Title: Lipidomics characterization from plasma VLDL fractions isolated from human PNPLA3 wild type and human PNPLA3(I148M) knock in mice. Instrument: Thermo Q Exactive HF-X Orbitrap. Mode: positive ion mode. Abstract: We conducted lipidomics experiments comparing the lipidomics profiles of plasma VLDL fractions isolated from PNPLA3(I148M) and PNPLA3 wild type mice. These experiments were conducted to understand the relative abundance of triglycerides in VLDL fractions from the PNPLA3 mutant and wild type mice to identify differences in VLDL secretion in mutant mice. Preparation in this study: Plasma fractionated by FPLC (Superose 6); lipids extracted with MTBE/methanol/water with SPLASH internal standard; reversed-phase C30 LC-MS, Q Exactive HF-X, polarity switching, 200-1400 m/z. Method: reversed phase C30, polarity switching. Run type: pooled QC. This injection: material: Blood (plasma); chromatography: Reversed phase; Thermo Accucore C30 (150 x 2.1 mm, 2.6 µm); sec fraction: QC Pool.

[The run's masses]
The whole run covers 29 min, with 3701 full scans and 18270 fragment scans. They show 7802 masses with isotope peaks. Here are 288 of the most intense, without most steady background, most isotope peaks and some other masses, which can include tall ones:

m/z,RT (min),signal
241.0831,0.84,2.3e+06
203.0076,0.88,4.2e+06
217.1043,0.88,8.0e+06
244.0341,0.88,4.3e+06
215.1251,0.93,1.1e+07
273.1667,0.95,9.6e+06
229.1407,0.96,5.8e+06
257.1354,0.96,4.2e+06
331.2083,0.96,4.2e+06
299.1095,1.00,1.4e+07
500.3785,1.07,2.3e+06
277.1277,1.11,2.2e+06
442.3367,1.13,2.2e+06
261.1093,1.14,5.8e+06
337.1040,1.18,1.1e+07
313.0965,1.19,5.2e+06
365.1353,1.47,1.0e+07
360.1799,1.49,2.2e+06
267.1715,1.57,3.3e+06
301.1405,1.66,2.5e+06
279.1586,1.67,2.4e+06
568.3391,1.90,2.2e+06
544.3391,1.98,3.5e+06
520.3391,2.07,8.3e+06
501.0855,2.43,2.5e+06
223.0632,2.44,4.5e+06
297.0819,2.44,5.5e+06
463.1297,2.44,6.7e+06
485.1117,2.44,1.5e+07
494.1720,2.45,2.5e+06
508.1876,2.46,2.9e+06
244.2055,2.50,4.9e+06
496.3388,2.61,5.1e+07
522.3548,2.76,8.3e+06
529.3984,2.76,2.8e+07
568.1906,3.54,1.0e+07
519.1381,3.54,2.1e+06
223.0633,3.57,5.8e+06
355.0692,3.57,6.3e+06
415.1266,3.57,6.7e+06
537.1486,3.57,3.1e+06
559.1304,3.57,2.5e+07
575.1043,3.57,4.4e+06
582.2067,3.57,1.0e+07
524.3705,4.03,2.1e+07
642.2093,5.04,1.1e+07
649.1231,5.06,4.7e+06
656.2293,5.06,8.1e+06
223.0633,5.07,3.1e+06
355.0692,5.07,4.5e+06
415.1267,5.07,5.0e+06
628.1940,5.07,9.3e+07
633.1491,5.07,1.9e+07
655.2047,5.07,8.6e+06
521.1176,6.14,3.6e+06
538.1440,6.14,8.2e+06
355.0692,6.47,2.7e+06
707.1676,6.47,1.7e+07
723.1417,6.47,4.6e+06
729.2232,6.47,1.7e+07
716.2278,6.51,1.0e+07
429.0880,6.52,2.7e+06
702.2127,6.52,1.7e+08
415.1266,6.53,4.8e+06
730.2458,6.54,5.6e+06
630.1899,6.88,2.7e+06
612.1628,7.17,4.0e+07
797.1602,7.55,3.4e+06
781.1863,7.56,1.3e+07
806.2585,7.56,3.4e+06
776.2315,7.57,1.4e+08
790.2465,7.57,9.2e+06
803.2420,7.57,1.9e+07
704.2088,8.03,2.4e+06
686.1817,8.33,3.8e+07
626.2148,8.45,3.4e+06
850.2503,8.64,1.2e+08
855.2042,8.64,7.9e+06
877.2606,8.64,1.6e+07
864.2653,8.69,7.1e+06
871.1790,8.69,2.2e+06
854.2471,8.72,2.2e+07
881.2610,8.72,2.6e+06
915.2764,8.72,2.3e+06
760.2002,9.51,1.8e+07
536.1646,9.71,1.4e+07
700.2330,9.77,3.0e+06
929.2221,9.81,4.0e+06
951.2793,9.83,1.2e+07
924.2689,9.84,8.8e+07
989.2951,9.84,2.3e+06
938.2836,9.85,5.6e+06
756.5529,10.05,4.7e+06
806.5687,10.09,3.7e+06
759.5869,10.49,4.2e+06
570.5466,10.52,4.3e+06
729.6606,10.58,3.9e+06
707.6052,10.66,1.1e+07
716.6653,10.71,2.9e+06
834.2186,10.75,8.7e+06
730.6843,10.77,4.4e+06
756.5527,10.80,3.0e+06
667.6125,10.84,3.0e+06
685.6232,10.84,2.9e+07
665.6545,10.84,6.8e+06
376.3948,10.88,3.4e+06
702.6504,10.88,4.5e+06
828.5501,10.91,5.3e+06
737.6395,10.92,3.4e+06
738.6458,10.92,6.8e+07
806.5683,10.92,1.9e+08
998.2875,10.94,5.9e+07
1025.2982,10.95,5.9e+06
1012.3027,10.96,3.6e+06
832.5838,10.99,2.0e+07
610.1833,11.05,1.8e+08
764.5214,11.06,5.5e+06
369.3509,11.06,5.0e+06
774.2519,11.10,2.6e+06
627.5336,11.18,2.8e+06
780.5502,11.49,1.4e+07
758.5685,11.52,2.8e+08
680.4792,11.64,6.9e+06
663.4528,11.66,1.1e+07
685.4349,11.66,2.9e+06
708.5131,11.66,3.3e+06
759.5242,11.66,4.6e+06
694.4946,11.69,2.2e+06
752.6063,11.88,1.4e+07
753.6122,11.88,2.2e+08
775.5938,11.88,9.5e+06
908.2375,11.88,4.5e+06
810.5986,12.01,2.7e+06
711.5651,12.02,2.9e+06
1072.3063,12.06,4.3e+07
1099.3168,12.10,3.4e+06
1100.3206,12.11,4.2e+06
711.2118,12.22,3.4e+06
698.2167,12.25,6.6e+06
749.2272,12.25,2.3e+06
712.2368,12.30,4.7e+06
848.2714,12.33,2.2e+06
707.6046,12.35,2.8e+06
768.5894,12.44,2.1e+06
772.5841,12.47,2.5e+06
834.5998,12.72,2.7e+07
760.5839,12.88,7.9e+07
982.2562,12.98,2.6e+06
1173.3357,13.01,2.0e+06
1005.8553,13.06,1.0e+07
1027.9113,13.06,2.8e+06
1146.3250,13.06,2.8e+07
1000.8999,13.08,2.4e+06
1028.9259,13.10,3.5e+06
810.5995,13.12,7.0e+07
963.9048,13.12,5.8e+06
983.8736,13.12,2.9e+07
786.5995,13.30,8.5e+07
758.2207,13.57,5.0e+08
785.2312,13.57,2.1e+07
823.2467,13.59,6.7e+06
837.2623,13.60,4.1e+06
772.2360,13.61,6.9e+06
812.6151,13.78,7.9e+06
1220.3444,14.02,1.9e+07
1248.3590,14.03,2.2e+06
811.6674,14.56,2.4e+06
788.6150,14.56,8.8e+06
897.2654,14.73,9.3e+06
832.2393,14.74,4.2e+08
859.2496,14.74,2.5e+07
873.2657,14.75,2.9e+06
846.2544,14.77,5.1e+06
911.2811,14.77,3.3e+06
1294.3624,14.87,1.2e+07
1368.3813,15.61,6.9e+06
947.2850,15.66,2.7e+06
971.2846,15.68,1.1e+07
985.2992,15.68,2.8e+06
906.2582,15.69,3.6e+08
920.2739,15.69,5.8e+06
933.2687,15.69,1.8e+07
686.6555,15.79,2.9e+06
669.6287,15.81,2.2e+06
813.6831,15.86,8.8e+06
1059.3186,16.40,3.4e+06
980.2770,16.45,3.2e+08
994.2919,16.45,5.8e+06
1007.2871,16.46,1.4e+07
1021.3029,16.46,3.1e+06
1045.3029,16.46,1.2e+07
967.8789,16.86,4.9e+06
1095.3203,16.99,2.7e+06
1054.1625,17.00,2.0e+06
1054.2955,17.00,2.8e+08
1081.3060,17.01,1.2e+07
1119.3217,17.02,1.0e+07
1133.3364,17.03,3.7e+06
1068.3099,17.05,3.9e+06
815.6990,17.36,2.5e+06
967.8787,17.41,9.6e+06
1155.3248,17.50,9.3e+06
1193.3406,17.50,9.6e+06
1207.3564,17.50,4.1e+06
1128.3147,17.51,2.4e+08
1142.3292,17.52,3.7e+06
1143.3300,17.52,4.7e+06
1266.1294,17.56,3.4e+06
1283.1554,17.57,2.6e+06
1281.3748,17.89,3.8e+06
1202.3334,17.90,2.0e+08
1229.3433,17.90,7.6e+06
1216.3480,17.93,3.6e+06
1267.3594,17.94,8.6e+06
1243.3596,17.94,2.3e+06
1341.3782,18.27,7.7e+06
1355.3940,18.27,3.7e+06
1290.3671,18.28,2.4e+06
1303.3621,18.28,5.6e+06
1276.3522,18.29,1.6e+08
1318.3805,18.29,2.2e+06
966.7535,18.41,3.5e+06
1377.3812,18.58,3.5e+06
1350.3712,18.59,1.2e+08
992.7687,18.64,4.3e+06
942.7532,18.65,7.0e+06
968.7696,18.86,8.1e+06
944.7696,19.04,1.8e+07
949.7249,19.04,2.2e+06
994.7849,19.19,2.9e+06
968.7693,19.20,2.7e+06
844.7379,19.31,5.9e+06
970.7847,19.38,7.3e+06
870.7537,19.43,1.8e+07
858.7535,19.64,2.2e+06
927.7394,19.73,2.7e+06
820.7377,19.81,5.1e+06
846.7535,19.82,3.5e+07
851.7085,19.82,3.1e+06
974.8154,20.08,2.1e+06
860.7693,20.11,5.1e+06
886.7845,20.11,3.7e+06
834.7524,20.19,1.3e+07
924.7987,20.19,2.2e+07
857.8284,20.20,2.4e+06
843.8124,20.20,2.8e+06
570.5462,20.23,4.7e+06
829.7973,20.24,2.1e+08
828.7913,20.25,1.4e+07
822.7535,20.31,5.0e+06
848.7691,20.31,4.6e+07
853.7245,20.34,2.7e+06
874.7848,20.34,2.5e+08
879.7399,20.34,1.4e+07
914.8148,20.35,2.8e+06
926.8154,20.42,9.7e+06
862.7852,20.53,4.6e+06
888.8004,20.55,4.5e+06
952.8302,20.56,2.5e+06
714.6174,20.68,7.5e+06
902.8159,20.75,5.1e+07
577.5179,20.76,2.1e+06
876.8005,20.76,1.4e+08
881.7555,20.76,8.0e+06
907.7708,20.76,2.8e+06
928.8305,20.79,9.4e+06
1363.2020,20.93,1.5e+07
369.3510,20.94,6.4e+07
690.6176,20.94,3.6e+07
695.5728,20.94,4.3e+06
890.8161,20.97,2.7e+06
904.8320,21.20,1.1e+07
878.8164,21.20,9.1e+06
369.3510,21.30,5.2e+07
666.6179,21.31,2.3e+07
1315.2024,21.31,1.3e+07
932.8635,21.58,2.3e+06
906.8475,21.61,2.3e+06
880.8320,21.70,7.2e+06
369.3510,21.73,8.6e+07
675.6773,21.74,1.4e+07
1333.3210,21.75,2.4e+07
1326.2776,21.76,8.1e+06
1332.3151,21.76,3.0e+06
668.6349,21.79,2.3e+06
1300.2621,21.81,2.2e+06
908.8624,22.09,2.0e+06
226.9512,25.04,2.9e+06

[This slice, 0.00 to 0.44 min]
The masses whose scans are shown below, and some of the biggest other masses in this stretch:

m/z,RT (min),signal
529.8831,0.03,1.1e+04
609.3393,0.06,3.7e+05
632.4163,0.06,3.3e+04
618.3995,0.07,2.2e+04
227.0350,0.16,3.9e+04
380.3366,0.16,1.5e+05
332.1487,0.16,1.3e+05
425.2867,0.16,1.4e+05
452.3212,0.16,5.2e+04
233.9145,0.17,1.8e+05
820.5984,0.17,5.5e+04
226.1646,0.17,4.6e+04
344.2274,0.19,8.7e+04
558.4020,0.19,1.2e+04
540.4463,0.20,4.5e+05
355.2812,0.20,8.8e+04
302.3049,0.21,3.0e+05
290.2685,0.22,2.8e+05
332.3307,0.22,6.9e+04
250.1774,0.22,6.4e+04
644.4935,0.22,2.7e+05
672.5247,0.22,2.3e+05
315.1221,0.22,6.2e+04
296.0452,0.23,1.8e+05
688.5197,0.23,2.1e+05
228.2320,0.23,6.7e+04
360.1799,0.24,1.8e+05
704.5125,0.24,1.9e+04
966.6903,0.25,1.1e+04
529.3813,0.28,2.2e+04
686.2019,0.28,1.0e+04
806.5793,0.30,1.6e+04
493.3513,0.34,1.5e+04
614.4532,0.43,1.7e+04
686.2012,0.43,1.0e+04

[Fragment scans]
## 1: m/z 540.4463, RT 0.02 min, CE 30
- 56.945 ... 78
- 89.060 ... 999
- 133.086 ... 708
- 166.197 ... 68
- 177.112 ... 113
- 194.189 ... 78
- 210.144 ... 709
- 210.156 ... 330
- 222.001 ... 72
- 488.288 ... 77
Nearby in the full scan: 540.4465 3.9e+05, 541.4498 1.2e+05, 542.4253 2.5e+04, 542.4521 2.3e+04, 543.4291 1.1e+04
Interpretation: Tentative composition C28H62NO8+. The call may need more than this one scan.
Chance of each structure for C28H58O8 [M+NH4]+: 0.16 Poly THF n7, OCCCCOCCCCOCCCCOCCCCOCCCCOCCCCOCCCCO; 0.84 other

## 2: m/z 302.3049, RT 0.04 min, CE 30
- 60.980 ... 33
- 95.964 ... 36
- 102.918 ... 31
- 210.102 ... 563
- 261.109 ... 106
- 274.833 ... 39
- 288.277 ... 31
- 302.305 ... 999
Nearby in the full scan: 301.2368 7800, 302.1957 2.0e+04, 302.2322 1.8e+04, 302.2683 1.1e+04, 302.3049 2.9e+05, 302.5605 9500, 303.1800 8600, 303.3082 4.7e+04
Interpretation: Tentative composition C18H40NO2+.

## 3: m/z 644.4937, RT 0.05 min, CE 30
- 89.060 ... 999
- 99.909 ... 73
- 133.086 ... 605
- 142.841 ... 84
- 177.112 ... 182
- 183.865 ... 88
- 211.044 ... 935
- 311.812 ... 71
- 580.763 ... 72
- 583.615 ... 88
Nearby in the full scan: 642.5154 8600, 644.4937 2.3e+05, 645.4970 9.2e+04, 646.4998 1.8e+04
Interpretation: Tentatively CCCCCCCCCCCCOCCOCCOCCOCCOCCOCCOCCOCCOCCOCCO or a related isomer (C32H66O11, [M+NH4]+).
Annotated peaks: 177.112 C8H17O4+; 133.086 C6H13O3+; 89.060 C4H9O2+

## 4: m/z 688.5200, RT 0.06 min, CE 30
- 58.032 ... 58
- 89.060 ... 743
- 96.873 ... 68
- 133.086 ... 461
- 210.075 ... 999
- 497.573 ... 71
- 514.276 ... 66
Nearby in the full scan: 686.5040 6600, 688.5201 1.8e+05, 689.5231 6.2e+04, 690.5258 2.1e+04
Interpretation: Tentative composition C34H74NO12+.
Annotated peaks: 133.086 C6H13O3+; 89.060 C4H9O2+
Chance of each structure for C34H70O12 [M+NH4]+: 0.22 CCCCCCCCCCCCOCCOCCOCCOCCOCCOCCOCCOCCOCCOCCOCCO; 0.03 CCCCCCCCCOCCOCCOCCOCCOCCOCCOCCOCCOCCOCCOCCOCCC; 0.75 other

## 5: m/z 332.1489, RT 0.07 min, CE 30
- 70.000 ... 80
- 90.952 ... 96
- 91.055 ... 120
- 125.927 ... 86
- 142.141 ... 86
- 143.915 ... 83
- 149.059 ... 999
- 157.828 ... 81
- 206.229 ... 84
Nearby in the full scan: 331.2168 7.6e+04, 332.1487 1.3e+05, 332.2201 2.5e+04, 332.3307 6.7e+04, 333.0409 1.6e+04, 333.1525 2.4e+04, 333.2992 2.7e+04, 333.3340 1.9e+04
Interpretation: Composition C18H22NO5+; not identified further.
Annotated peaks: 149.059 C9H9O2+ (loss of C9H13NO3); 91.055 C7H7+

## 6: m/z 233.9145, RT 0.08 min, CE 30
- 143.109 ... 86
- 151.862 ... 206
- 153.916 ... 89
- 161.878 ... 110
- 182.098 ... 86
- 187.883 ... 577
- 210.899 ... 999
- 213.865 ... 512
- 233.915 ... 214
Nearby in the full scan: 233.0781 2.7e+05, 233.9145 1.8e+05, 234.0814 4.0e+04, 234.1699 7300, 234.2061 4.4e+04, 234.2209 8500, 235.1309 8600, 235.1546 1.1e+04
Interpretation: Likely inorganic or metal-containing ion.

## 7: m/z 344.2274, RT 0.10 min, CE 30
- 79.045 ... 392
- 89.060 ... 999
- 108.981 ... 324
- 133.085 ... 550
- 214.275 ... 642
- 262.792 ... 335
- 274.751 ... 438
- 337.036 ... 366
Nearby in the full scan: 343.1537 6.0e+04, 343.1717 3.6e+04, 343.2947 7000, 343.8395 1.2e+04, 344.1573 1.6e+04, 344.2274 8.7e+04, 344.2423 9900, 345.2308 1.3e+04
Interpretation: [M+NH4]+ of C14H30O8; best candidate, uncertain: heptaethylene glycol, OCCOCCOCCOCCOCCOCCOCCO. Some main peaks are unassigned, so the spectrum may be mixed.

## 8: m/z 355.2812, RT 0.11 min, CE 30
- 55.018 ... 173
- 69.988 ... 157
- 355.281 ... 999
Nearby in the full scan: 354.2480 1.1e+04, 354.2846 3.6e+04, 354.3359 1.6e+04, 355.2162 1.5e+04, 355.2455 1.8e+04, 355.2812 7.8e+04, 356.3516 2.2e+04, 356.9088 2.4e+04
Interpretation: Ion C19H40NaO4+, likely [M+Na]+ of C19H40O4; structure open. Another ion of the same compound would help confirm this.
Annotated peaks: 355.281 C19H40NaO4+ (precursor); 55.018 C3H3O+

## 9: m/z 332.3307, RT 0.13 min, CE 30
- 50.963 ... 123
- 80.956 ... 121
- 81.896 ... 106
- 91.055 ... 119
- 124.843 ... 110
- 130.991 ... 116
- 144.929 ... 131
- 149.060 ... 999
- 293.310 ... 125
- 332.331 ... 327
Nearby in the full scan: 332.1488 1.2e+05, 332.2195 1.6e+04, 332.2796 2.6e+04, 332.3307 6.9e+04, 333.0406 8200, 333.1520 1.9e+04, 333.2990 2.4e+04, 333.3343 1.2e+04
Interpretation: Tentative composition C23H42N+. This scan alone may not settle the call. Some main peaks are unassigned, so the spectrum may be mixed. The spectrum may be mixed.

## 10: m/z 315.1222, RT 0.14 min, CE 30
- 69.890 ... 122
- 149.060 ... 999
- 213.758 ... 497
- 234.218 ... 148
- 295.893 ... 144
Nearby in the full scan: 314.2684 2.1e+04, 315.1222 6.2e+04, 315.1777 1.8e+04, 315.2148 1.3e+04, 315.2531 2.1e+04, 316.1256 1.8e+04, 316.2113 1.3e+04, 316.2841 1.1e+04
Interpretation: Tentative composition C18H19O5+. The spectrum may be mixed.
Annotated peaks: 149.060 C9H9O2+ (loss of C9H10O3)

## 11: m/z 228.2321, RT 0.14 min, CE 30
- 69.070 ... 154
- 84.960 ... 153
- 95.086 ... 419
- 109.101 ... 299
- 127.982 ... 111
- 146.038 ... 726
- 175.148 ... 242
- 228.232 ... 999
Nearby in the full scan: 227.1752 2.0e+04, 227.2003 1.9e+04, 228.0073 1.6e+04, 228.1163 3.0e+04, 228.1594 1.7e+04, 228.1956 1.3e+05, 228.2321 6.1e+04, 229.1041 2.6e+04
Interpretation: Tentative composition C14H30NO+. The spectrum may be mixed.

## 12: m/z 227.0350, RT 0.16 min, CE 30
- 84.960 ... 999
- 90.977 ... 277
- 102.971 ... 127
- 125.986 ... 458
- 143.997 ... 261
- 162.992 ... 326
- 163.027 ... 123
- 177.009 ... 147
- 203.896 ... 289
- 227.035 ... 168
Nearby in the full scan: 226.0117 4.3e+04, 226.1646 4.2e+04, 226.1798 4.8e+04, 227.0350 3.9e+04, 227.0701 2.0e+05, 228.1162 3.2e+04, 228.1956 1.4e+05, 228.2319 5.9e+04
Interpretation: Likely inorganic or metal-containing ion. The spectrum may be mixed.

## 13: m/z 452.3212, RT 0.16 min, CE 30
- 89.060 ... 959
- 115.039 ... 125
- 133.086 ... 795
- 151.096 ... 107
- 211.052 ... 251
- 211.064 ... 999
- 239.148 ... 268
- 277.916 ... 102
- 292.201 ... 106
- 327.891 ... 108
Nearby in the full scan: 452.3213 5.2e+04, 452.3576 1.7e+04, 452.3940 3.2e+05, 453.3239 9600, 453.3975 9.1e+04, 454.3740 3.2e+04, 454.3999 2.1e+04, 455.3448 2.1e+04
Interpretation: Small ions: 133.086 C6H13O3+, 115.039 C5H7O3+, 89.060 C4H9O2+. Formula: undetermined. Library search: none. The spectrum may be mixed.

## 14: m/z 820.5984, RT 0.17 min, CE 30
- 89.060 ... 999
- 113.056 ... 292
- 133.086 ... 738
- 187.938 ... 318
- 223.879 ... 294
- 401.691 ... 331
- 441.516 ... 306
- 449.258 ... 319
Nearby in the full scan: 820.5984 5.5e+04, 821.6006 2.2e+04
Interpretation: Tentative composition C40H86NO15+. The call may need more than this one scan.

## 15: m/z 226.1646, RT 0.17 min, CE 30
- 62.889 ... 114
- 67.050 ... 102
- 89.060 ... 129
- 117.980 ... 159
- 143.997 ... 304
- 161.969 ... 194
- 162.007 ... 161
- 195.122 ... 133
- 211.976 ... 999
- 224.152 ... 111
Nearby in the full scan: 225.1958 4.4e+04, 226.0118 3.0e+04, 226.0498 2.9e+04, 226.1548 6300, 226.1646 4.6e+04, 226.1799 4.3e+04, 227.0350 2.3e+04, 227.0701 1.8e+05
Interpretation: Tentative composition C9H24NO5+. The call may need more than this one scan. Some main peaks are unassigned, so the spectrum may be mixed. The spectrum may be mixed.

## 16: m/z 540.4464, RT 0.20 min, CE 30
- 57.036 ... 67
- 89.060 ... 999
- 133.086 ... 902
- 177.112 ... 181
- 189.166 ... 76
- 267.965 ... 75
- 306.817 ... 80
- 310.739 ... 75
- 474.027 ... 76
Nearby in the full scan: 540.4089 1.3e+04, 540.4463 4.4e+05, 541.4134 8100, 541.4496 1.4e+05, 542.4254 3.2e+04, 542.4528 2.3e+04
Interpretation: Tentatively CCCCCCCCCCCCCCOCCOCCOCCOCCOCCOCCOCCO or a related isomer (C28H58O8, [M+NH4]+).
Chance of each structure for C28H58O8 [M+NH4]+: 0.35 CCCCCCCCCCCCCCOCCOCCOCCOCCOCCOCCOCCO; 0.65 other

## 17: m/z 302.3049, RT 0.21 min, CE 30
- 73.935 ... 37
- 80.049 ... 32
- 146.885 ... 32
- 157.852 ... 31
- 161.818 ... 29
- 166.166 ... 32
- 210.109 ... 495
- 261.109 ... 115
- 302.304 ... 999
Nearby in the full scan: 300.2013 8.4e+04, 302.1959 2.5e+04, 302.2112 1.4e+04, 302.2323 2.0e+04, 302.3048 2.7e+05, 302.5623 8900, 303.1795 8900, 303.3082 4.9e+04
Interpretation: Tentative composition C18H40NO2+.

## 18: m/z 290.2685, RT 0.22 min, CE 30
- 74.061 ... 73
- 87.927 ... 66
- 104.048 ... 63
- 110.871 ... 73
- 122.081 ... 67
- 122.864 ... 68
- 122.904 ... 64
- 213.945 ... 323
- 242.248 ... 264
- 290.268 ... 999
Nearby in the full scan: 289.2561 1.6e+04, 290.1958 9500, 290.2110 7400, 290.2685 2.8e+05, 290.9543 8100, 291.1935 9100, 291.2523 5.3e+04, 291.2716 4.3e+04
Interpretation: Tentative composition C16H36NO3+. This scan alone may not settle the call.

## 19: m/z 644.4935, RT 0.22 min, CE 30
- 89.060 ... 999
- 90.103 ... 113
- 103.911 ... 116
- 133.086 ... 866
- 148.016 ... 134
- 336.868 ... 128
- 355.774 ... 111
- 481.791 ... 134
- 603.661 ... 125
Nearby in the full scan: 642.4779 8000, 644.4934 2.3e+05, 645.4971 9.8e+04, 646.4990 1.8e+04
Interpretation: Tentatively CCCCCCCCCCCCOCCOCCOCCOCCOCCOCCOCCOCCOCCOCCO or a related isomer (C32H66O11, [M+NH4]+).
Annotated peaks: 133.086 C6H13O3+; 89.060 C4H9O2+

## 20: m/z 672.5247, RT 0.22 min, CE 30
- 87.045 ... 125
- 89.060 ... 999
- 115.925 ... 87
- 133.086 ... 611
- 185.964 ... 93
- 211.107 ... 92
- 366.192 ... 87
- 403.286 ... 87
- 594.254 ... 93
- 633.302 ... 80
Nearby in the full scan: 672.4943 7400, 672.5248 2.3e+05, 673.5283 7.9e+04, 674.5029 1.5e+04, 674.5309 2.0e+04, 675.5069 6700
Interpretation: Tentatively CCCCCCCCCCCCCCOCCOCCOCCOCCOCCOCCOCCOCCOCCOCCO or a related isomer (C34H70O11, [M+NH4]+).
Annotated peaks: 133.086 C6H13O3+; 89.060 C4H9O2+; 87.045 C4H7O2+
Chance of each structure for C34H70O11 [M+NH4]+: 0.37 CCCCCCCCCCCCCCOCCOCCOCCOCCOCCOCCOCCOCCOCCOCCO; 0.63 other

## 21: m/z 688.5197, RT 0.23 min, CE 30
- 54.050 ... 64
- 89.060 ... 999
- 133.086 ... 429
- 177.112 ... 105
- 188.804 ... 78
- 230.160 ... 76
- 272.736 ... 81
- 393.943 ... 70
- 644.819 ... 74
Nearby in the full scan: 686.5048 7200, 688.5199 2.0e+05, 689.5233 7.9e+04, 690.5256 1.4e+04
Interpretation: Tentatively CCCCCCCCCCCCOCCOCCOCCOCCOCCOCCOCCOCCOCCOCCOCCO or a related isomer (C34H70O12, [M+NH4]+).
Annotated peaks: 177.112 C8H17O4+; 133.086 C6H13O3+; 89.060 C4H9O2+
Chance of each structure for C34H70O12 [M+NH4]+: 0.39 CCCCCCCCCCCCOCCOCCOCCOCCOCCOCCOCCOCCOCCOCCOCCO; 0.61 other

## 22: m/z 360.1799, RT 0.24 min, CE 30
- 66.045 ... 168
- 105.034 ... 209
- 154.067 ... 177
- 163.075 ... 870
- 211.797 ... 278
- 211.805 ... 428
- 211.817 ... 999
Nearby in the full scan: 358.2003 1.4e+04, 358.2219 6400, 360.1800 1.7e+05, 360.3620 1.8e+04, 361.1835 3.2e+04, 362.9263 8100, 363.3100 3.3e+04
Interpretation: Tentative composition C20H26NO5+. Another ion of the same compound would help confirm this. Some main peaks are unassigned, so the spectrum may be mixed.

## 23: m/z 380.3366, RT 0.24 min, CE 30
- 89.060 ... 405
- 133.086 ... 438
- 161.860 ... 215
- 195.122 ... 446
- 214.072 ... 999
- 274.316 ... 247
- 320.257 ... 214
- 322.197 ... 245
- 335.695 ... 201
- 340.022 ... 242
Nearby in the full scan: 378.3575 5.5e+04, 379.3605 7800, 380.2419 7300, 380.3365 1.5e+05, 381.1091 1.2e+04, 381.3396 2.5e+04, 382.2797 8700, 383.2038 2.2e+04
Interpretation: Tentative composition C20H46NO5+. Some main peaks are unassigned, so the spectrum may be mixed.

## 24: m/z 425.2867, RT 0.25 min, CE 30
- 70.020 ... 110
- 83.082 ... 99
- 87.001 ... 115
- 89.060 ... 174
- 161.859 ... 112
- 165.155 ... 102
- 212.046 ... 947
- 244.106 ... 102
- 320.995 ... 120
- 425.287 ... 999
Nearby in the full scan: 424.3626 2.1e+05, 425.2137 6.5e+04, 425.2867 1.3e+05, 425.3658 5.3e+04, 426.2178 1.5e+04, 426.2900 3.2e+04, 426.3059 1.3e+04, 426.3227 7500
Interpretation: Small ions: 89.060 C4H9O2+. Formula: undetermined. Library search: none.

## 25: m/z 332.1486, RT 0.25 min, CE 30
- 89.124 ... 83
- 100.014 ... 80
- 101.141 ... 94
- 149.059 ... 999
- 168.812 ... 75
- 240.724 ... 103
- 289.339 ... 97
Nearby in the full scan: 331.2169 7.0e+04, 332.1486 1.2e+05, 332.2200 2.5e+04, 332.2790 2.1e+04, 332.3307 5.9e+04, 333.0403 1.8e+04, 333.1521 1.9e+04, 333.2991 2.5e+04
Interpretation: Tentative composition C18H22NO5+. The spectrum may be mixed.
Annotated peaks: 149.059 C9H9O2+ (loss of C9H13NO3)

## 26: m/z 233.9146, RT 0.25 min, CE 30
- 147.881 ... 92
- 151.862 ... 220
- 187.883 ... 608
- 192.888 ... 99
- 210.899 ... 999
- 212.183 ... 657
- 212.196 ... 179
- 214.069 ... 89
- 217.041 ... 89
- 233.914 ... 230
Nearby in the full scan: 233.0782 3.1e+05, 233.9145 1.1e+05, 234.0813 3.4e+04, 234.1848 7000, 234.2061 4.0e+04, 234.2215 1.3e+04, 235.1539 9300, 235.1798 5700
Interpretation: Likely inorganic or metal-containing ion. This scan alone may not settle the call.

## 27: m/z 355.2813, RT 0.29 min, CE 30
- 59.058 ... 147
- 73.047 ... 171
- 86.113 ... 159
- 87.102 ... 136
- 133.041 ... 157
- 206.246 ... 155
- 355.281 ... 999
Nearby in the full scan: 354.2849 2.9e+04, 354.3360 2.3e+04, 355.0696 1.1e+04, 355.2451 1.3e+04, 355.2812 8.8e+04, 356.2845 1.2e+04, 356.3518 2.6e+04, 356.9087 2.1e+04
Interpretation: Tentative composition C19H40NaO4+. Another ion of the same compound would help confirm this.

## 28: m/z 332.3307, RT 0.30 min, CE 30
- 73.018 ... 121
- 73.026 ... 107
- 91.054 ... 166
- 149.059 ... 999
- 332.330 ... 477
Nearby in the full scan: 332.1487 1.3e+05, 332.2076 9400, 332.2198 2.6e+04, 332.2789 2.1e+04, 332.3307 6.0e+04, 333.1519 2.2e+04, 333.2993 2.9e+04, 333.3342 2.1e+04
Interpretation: Tentative composition C23H42N+. Some main peaks are unassigned, so the spectrum may be mixed. The spectrum may be mixed.

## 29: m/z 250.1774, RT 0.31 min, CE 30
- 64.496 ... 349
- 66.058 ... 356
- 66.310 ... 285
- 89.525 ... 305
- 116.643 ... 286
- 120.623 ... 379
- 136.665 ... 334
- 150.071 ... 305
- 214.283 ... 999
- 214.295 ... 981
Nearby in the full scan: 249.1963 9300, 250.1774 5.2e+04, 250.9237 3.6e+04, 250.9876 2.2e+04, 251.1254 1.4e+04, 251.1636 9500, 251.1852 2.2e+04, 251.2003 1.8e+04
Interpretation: Composition C13H25NNaO2+; not identified further. Another ion of the same compound would help confirm this. Some main peaks are unassigned, so the spectrum may be mixed.

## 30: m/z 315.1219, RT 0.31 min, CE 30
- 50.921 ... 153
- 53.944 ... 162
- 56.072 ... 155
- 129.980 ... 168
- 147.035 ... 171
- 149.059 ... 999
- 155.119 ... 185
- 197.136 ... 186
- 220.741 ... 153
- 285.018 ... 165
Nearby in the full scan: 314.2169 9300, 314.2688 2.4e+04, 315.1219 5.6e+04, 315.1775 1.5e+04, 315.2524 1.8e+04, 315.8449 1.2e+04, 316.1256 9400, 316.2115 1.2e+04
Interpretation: Tentative composition C18H19O5+. This scan alone may not settle the call. Some main peaks are unassigned, so the spectrum may be mixed.

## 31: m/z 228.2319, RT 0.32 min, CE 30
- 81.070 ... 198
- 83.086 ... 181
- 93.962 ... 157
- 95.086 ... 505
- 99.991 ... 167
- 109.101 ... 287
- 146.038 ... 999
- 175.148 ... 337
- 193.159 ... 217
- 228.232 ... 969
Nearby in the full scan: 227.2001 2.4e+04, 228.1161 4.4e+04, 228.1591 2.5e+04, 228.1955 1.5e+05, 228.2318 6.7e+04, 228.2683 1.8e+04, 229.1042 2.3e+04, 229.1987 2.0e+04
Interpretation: Tentative composition C14H30NO+. Some main peaks are unassigned, so the spectrum may be mixed. The spectrum may be mixed.

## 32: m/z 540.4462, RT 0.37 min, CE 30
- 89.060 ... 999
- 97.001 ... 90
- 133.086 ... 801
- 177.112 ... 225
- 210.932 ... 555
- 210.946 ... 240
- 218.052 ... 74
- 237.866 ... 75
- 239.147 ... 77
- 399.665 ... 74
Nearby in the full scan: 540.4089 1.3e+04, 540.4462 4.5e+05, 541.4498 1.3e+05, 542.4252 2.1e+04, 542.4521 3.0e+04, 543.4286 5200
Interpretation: Tentative composition C28H62NO8+. The call may need more than this one scan.
Chance of each structure for C28H58O8 [M+NH4]+: 0.16 Poly THF n7, OCCCCOCCCCOCCCCOCCCCOCCCCOCCCCOCCCCO; 0.84 other

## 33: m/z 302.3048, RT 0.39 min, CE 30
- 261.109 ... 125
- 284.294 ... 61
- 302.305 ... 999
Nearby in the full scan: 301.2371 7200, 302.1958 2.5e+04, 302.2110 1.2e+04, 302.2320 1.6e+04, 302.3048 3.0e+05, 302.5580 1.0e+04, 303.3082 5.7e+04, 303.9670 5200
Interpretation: Tentative composition C18H40NO2+. This scan alone may not settle the call.

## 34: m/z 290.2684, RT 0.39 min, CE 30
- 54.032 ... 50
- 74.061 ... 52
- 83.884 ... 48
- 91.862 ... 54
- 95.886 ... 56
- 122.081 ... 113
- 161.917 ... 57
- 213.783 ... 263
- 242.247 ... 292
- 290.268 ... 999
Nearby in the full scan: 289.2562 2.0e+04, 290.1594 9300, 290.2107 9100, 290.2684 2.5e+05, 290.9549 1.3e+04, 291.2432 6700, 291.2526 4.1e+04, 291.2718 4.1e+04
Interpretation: Tentative composition C16H36NO3+. The call may need more than this one scan.

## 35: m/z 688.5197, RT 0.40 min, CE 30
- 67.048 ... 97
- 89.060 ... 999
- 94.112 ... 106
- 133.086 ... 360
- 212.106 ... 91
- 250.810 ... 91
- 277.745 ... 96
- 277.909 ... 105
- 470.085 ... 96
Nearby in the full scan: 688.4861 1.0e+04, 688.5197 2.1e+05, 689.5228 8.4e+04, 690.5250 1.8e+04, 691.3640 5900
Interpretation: Tentative composition C34H74NO12+.
Annotated peaks: 212.106 C14H14NO+; 133.086 C6H13O3+; 89.060 C4H9O2+
Chance of each structure for C34H70O12 [M+NH4]+: 0.22 CCCCCCCCCCCCOCCOCCOCCOCCOCCOCCOCCOCCOCCOCCOCCO; 0.05 CCCCCCOCCOCCOCCOCCOCCOCCOCCOCCOCCOCCOCCOCCCCCC; 0.05 CCCCCCCOCCOCCOCCOCCOCCOCCOCCOCCOCCOCCOCCOCCCCC; 0.04 CCCCCCCCCOCCOCCOCCOCCOCCOCCOCCOCCOCCOCCOCCOCCC; 0.03 CCCCCCCCOCCOCCOCCOCCOCCOCCOCCOCCOCCOCCOCCOCCCC; 0.61 other

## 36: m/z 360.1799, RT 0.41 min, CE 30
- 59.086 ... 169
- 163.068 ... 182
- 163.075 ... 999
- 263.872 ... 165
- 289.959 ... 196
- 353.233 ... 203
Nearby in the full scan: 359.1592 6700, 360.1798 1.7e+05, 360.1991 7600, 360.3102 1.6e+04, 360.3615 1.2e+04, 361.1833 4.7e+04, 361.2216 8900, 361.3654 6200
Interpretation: Tentative composition C20H26NO5+.
Annotated peaks: 163.075 C10H11O2+ (loss of C10H15NO3); 59.086 C4H11+

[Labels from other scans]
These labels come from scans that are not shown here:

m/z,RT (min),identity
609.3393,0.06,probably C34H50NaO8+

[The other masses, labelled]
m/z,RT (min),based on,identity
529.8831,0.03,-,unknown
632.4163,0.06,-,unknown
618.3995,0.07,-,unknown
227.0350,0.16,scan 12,probably an inorganic or metal-containing ion
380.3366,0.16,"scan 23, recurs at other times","tentatively C20H46NO5+ (the spectrum may be mixed) (perhaps background, or a peak's tail)"
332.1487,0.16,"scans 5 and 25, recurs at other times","C18H22NO5+ (perhaps background, or a peak's tail)"
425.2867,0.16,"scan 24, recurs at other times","unknown (perhaps background, or a peak's tail)"
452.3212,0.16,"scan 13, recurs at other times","unknown (perhaps background, or a peak's tail)"
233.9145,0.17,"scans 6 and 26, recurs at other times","probably an inorganic or metal-containing ion (perhaps background, or a peak's tail)"
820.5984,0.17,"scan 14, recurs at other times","tentatively C40H86NO15+ (perhaps background, or a peak's tail)"
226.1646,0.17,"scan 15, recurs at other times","tentatively C9H24NO5+ (the spectrum may be mixed) (perhaps background, or a peak's tail)"
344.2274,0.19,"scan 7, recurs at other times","tentatively heptaethylene glycol, C14H30O8 [M+NH4]+ (the spectrum may be mixed), usually a lab contaminant (perhaps background, or a peak's tail)"
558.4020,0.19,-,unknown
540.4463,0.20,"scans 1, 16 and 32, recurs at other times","tentatively CCCCCCCCCCCCCCOCCOCCOCCOCCOCCOCCOCCO or an isomer, C28H58O8 [M+NH4]+, usually a lab contaminant (perhaps background, or a peak's tail)"
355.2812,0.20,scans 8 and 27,probably C19H40O4 [M+Na]+
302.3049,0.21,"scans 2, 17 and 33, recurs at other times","tentatively C18H40NO2+ (perhaps background, or a peak's tail)"
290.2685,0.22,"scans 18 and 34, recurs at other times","tentatively C16H36NO3+ (perhaps background, or a peak's tail)"
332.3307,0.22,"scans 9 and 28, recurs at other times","tentatively C23H42N+ (the spectrum may be mixed) (perhaps background, or a peak's tail)"
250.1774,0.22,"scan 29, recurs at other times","probably C13H25NNaO2+ (the spectrum may be mixed) (perhaps background, or a peak's tail)"
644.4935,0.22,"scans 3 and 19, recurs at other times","tentatively CCCCCCCCCCCCOCCOCCOCCOCCOCCOCCOCCOCCOCCOCCO or an isomer, C32H66O11 [M+NH4]+, usually a lab contaminant (perhaps background, or a peak's tail)"
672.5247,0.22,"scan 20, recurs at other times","tentatively CCCCCCCCCCCCCCOCCOCCOCCOCCOCCOCCOCCOCCOCCOCCO or an isomer, C34H70O11 [M+NH4]+, usually a lab contaminant (perhaps background, or a peak's tail)"
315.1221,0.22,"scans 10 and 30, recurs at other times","tentatively C18H19O5+ (the spectrum may be mixed) (perhaps background, or a peak's tail)"
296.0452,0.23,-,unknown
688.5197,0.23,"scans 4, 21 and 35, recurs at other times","tentatively CCCCCCCCCCCCOCCOCCOCCOCCOCCOCCOCCOCCOCCOCCOCCO or an isomer, C34H70O12 [M+NH4]+, usually a lab contaminant (perhaps background, or a peak's tail)"
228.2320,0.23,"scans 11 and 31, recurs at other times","tentatively C14H30NO+ (the spectrum may be mixed) (perhaps background, or a peak's tail)"
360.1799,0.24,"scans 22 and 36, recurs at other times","tentatively C20H26NO5+ (the spectrum may be mixed) (perhaps background, or a peak's tail)"
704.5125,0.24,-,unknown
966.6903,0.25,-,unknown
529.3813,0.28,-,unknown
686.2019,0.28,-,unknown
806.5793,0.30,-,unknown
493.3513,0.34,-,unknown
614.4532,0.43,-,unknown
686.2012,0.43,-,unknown